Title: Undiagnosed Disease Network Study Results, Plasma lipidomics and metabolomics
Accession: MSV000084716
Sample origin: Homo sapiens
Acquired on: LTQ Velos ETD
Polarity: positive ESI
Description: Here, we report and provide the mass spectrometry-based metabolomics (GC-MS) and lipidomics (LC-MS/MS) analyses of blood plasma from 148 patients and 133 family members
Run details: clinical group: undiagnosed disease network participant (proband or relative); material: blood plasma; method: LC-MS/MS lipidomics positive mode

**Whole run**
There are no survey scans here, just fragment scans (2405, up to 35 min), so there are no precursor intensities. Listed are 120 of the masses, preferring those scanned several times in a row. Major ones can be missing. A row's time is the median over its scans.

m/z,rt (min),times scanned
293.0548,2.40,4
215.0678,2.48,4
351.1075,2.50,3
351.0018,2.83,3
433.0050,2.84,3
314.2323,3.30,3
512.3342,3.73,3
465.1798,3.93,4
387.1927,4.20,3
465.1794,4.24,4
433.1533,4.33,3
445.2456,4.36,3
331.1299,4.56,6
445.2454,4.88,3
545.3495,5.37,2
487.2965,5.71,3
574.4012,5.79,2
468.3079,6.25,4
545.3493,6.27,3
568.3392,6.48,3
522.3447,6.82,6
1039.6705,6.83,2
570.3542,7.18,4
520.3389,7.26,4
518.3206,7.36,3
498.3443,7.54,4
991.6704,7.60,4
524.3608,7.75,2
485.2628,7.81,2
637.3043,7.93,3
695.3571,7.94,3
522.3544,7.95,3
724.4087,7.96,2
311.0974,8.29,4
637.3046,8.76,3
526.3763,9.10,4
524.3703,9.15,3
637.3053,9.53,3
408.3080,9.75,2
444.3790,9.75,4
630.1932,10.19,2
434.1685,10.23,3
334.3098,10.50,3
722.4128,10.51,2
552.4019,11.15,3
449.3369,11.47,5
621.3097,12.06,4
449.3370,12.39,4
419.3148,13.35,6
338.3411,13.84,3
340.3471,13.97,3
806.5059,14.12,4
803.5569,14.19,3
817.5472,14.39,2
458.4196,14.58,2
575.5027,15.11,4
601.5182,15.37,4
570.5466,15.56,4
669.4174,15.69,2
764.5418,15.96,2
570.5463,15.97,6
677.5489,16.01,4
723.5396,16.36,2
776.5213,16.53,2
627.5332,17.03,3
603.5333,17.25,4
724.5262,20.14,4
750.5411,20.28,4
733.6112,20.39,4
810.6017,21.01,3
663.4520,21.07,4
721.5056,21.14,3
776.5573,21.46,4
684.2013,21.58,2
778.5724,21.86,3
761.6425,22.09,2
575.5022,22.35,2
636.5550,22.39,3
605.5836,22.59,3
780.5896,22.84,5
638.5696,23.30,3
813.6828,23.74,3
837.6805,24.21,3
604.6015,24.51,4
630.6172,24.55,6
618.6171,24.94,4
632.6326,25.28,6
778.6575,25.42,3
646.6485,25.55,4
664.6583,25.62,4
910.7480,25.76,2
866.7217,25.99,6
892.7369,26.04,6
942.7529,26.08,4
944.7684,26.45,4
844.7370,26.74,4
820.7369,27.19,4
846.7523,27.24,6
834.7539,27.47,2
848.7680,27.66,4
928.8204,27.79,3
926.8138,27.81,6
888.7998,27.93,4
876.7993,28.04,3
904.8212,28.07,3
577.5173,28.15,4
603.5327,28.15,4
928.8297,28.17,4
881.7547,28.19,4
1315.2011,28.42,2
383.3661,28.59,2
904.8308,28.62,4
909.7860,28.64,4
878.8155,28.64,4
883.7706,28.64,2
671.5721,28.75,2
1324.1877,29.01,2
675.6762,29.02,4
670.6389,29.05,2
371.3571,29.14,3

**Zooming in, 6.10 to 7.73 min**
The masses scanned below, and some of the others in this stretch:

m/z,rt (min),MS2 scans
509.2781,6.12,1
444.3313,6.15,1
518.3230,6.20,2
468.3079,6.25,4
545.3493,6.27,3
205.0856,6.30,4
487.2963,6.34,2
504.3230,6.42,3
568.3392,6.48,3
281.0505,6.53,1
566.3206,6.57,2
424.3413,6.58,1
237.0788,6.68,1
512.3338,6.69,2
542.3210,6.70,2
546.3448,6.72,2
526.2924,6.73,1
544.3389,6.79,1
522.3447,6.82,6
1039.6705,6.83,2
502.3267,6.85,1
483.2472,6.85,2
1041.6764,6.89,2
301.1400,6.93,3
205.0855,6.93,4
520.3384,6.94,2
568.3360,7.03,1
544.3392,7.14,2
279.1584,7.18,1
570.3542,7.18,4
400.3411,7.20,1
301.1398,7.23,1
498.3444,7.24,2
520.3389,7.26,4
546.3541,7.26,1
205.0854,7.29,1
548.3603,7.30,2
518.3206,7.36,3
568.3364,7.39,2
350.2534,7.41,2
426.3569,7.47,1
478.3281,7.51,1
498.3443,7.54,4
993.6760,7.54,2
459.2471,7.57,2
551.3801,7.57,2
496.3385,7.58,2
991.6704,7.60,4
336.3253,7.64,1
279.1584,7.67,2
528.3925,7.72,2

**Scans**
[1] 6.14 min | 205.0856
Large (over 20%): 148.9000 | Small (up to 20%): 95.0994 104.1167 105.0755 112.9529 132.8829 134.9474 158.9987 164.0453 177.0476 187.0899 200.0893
Best ion formula, uncertain: C12H13O3+. A better scan would help confirm this. Some main peaks are unassigned, so the spectrum may be mixed.

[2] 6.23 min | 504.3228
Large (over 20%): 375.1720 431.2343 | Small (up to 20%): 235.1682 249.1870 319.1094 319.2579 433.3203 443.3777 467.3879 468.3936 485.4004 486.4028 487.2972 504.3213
Best ion formula, uncertain: C29H47NO4P+. (p = 0.59).
Peaks: 319.1094: C17H20O4P+; 375.1720: C21H28O4P+; 431.2343: C25H36O4P+; 487.2972: C29H44O4P+; 504.3213: precursor
Ranked candidates for C29H43O4P [M+NH4]+: 0.47 CC(C)(C)c1cc2c(c(C(C)(C)C)c1)OP(=O)(O)Oc1c(cc(C(C)(C)C)cc1C(C)(C)C)C2; 0.53 other

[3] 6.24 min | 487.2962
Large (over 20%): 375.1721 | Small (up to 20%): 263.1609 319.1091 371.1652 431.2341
[M+H]+ of C29H43O4P; best candidate, uncertain: CC(C)(C)c1cc2c(c(C(C)(C)C)c1)OP(=O)(O)Oc1c(cc(C(C)(C)C)cc1C(C)(C)C)C2. (p = 0.53).
Peaks: 319.1091: C17H20O4P+; 375.1721: C21H28O4P+; 431.2341: C25H36O4P+
Ranked candidates for C29H43O4P [M+H]+: 0.53 CC(C)(C)c1cc2c(c(C(C)(C)C)c1)OP(=O)(O)Oc1c(cc(C(C)(C)C)cc1C(C)(C)C)C2; 0.04 CC(C)(C)c1ccc2c(C(C)(C)C)c1Cc1c(C(C)(C)C)ccc(c1C(C)(C)C)OP(=O)(O)O2; 0.04 COP1(=O)Oc2c(cc(C(C)(C)C)cc2C(C)(C)C)-c2cc(C(C)(C)C)cc(C(C)(C)C)c2O1; 0.04 CC(C)(C)c1cc2c(c(C(C)(C)C)c1)Cc1c(cc(C(C)(C)C)cc1C(C)(C)C)OP(=O)(O)O2; 0.35 other

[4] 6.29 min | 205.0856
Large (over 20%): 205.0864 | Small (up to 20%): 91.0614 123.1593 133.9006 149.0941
Best ion formula, uncertain: C12H13O3+. A better scan would help confirm this.

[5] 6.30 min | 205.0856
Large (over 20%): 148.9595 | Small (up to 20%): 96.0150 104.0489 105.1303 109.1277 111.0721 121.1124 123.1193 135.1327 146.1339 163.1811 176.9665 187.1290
Best ion formula, uncertain: C12H13O3+. A better scan would help confirm this. Some main peaks are unassigned, so the spectrum may be mixed.

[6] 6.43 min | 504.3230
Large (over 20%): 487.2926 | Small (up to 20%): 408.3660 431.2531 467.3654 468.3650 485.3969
Best ion formula, uncertain: C29H47NO4P+. Another ion of the same compound would help confirm this.

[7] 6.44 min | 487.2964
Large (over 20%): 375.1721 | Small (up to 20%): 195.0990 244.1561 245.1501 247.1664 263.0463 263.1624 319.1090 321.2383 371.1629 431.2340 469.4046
[M+H]+ of C29H43O4P; best candidate, uncertain: CC(C)(C)c1cc2c(c(C(C)(C)C)c1)OP(=O)(O)Oc1c(cc(C(C)(C)C)cc1C(C)(C)C)C2. (p = 0.52).
Peaks: 319.1090: C17H20O4P+; 375.1721: C21H28O4P+; 431.2340: C25H36O4P+
Ranked candidates for C29H43O4P [M+H]+: 0.52 CC(C)(C)c1cc2c(c(C(C)(C)C)c1)OP(=O)(O)Oc1c(cc(C(C)(C)C)cc1C(C)(C)C)C2; 0.48 other

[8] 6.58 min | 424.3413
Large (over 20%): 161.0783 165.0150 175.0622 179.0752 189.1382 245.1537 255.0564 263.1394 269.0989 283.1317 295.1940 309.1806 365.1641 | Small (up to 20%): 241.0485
Best ion formula, uncertain: C25H46NO4+. Some main peaks are unassigned, so the spectrum may be mixed.

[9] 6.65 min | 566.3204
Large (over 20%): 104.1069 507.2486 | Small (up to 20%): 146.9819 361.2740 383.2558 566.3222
Likely the lipid LPC 20:4 (C28H50NO7P, [M+Na]+). (p = 0.89).
Peaks: 104.1069: C5H14NO+; 146.9819: C2H5NaO4P+; 507.2486: C25H41NaO7P+; 566.3222: precursor

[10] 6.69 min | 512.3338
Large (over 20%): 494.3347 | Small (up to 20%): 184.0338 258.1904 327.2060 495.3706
Ion formula C24H51NO8P+; adduct and structure open. A better scan would help confirm this. Some main peaks are unassigned, so the spectrum may be mixed.

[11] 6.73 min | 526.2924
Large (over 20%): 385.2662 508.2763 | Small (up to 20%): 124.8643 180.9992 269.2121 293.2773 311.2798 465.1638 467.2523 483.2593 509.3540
Best ion formula, uncertain: C27H45NO7P+. A better scan would help confirm this.

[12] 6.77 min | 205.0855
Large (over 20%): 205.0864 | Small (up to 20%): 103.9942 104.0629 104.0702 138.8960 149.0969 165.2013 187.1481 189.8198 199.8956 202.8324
Best ion formula, uncertain: C12H13O3+.

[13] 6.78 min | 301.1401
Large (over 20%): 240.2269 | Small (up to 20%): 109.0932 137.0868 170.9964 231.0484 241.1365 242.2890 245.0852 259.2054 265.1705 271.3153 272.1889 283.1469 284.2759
Best ion formula, uncertain: C16H22NaO4+. A better scan would help confirm this. Some main peaks are unassigned, so the spectrum may be mixed.

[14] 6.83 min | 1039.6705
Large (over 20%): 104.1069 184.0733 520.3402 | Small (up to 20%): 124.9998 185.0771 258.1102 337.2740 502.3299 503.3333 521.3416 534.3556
Best ion formula, uncertain: C52H101N2O14P2+. (p = 0.84). Class: Glycerophospholipids.
Peaks: 104.1069: C5H14NO+; 184.0733: C5H15NO4P+

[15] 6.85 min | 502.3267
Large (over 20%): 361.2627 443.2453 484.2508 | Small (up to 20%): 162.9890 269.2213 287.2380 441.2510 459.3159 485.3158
Best ion formula, uncertain: C26H49NO6P+. A better scan would help confirm this.

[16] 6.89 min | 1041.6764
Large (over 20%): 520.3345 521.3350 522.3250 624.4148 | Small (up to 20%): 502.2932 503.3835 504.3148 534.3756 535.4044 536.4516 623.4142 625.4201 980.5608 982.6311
Best ion formula, uncertain: C52H101N2O14P2+. The selected precursor is its M+2 isotope peak.

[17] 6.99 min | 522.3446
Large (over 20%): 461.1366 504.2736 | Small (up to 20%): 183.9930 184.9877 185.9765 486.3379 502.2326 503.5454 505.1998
Best ion formula, uncertain: C26H51NO7P+. The selected precursor is its M+2 isotope peak.

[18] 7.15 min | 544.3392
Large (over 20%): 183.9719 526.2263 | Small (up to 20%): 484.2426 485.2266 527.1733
Ion formula C28H51NO7P+; adduct and structure open. A better scan would help confirm this. Some main peaks are unassigned, so the spectrum may be mixed.

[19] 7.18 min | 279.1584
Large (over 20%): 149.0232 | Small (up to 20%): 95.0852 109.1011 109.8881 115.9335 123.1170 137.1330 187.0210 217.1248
[M+H]+ of C16H22O4; a weak lead is Dibutyl phthalate, CCCCOC(=O)c1ccccc1C(=O)OCCCC or something close to it. (p = 0.52).
Peaks: 95.0852: C7H11+; 149.0232: C8H5O3+

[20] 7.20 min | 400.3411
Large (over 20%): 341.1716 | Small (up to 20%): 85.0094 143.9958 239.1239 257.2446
Ion formula C23H46NO4+; adduct and structure open. Some main peaks are unassigned, so the spectrum may be mixed.

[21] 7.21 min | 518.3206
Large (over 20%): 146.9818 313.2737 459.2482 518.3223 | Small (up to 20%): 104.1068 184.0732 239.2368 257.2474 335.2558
Tentatively the lipid LPC 16:0 (C24H50NO7P, [M+Na]+). (p = 0.64).
Peaks: 146.9818: C2H5NaO4P+; 313.2737: C19H37O3+; 459.2482: C21H41NaO7P+; 518.3223: precursor

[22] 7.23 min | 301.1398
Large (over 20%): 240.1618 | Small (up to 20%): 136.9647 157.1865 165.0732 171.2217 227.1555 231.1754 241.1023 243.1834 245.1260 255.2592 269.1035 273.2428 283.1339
Ion formula C16H22NaO4+; adduct and structure open. Another ion of the same compound would help confirm this. Some main peaks are unassigned, so the spectrum may be mixed.

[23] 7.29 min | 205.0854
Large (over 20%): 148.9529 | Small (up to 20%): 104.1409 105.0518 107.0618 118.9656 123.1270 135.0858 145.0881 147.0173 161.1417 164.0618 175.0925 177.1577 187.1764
Ion formula C12H13O3+; adduct and structure open. A better scan would help confirm this. Some main peaks are unassigned, so the spectrum may be mixed.

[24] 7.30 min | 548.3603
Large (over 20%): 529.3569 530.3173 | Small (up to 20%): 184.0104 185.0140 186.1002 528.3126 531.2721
Best ion formula, uncertain: C28H53NO7P+. The selected precursor is its M+2 isotope peak.

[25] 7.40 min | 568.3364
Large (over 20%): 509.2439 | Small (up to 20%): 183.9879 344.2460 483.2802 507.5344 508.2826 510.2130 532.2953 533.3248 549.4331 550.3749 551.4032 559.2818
Ion formula C28H52NNaO7P+; adduct and structure open. A better scan would help confirm this. Some main peaks are unassigned, so the spectrum may be mixed.

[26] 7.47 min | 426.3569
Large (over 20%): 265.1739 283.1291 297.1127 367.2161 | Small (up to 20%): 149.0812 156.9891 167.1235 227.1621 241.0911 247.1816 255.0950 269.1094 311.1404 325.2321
Best ion formula, uncertain: C25H48NO4+. A better scan would help confirm this. Some main peaks are unassigned, so the spectrum may be mixed.

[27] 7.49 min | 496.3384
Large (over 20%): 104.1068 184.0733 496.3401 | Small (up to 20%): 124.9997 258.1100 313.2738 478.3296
Level 3: LPC 16:0 | C24H50NO7P | [M+H]+.
Peaks: 104.1068: C5H14NO+; 184.0733: C5H15NO4P+; 478.3296: C24H49NO6P+; 496.3401: precursor

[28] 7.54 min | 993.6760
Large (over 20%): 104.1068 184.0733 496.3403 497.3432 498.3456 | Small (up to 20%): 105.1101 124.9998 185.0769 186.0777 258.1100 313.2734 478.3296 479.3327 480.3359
Best ion formula, uncertain: C48H101N2O14P2+. The selected precursor is its M+2 isotope peak. (p = 0.84)

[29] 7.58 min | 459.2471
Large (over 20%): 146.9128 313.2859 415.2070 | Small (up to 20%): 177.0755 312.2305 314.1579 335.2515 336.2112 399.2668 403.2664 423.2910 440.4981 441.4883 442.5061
Best ion formula, uncertain: C21H41NaO7P+. A better scan would help confirm this. Some main peaks are unassigned, so the spectrum may be mixed.

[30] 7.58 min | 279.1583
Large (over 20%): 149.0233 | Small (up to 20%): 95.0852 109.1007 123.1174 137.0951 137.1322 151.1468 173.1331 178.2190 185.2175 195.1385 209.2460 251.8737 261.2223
[M+H]+ of C16H22O4; a weak lead is Dibutyl phthalate, CCCCOC(=O)c1ccccc1C(=O)OCCCC or something close to it. (p = 0.51).
Peaks: 95.0852: C7H11+; 149.0233: C8H5O3+

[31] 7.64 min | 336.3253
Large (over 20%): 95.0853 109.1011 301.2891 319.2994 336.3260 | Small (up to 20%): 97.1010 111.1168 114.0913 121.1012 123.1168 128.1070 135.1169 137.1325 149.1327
Tentatively the lipid FA 22:2 amide (C22H41NO, [M+H]+). (p = 0.63).
Peaks: 95.0853: C7H11+; 97.1010: C7H13+; 109.1011: C8H13+; 111.1168: C8H15+; 114.0913: C6H12NO+; 121.1012: C9H13+; 123.1168: C9H15+; 128.1070: C7H14NO+; 135.1169: C10H15+; 137.1325: C10H17+; 149.1327: C11H17+; 301.2891: C22H37+; 319.2994: C22H39O+; 336.3260: precursor

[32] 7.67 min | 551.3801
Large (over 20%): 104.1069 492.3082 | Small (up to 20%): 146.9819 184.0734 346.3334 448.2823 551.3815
Mass differences fit C3H9N to 492.3082. By mass alone: 104.1069 C5H14NO+. Often a marker: 104.1069 (choline); isomers are possible. Formula: undetermined. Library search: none.

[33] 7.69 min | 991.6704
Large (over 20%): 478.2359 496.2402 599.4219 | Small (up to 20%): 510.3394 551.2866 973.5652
Appears at about the same time as scan 27, and the two masses fit one molecule, C24H50NO7P, as [M+H]+ there and [2M+H]+ here. So this ion is probably C48H101N2O14P2+.

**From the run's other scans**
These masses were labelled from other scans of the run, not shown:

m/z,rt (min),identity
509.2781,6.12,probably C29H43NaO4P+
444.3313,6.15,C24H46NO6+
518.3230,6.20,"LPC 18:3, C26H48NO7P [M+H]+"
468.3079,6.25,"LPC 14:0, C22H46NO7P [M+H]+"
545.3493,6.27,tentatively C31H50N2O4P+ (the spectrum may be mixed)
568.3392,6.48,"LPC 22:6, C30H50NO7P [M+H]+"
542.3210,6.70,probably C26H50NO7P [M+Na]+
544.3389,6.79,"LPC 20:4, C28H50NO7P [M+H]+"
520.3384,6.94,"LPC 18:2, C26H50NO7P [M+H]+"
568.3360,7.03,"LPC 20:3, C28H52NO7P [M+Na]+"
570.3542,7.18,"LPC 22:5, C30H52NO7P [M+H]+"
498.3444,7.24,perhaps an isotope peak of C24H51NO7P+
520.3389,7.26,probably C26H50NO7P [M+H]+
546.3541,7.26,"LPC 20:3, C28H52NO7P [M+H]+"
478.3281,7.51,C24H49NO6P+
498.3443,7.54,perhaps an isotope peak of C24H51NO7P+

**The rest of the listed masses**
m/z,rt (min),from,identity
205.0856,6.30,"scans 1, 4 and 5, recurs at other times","tentatively C12H13O3+ (the spectrum may be mixed) (perhaps background, or a peak's tail)"
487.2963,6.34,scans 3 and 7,"tentatively CC(C)(C)c1cc2c(c(C(C)(C)C)c1)OP(=O)(O)Oc1c(cc(C(C)(C)C)cc1C(C)(C)C)C2, C29H43O4P [M+H]+, usually a lab contaminant"
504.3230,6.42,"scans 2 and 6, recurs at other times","tentatively C29H47NO4P+ (perhaps background, or a peak's tail)"
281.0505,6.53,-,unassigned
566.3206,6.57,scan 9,"likely LPC 20:4, C28H50NO7P [M+Na]+"
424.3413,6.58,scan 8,tentatively C25H46NO4+ (the spectrum may be mixed)
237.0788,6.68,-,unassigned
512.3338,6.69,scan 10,probably C24H51NO8P+ (the spectrum may be mixed)
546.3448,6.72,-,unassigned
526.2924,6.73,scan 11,tentatively C27H45NO7P+
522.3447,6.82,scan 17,perhaps an isotope peak of C26H51NO7P+
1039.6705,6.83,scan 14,tentatively C52H101N2O14P2+
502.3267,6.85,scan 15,tentatively C26H49NO6P+
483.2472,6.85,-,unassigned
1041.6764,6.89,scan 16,perhaps an isotope peak of C52H101N2O14P2+
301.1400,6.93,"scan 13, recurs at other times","tentatively C16H22NaO4+ (the spectrum may be mixed) (perhaps background, or a peak's tail)"
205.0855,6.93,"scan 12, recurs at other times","tentatively C12H13O3+ (perhaps background, or a peak's tail)"
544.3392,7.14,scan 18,probably C28H51NO7P+ (the spectrum may be mixed)
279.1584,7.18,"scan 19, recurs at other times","tentatively Dibutyl phthalate or an isomer, C16H22O4 [M+H]+, usually a lab contaminant (perhaps background, or a peak's tail)"
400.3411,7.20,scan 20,probably C23H46NO4+ (the spectrum may be mixed)
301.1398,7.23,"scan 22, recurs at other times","probably C16H22NaO4+ (the spectrum may be mixed) (perhaps background, or a peak's tail)"
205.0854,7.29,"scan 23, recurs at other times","probably C12H13O3+ (the spectrum may be mixed) (perhaps background, or a peak's tail)"
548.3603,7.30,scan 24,perhaps an isotope peak of C28H53NO7P+
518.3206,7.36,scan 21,"tentatively LPC 16:0, C24H50NO7P [M+Na]+"
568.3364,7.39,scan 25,probably C28H52NNaO7P+ (the spectrum may be mixed)
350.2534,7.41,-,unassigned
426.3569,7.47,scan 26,tentatively C25H48NO4+ (the spectrum may be mixed)
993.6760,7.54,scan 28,perhaps an isotope peak of C48H101N2O14P2+
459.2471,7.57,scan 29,tentatively C21H41NaO7P+ (the spectrum may be mixed)
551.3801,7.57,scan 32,unassigned
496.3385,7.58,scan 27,"LPC 16:0, C24H50NO7P [M+H]+"
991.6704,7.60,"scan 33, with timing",probably [2M+H]+ of the molecule that gives 496.3385 (LPC 16:0)
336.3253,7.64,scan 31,"tentatively FA 22:2 amide, C22H41NO [M+H]+, usually a lab contaminant"
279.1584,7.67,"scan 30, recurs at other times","tentatively Dibutyl phthalate or an isomer, C16H22O4 [M+H]+, usually a lab contaminant (perhaps background, or a peak's tail)"
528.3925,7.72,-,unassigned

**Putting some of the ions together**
- At 7.58 min, 2 masses probably come from one molecule, LPC 16:0 (C24H50NO7P): 496.3385 [M+H]+ and 991.6704 [2M+H]+.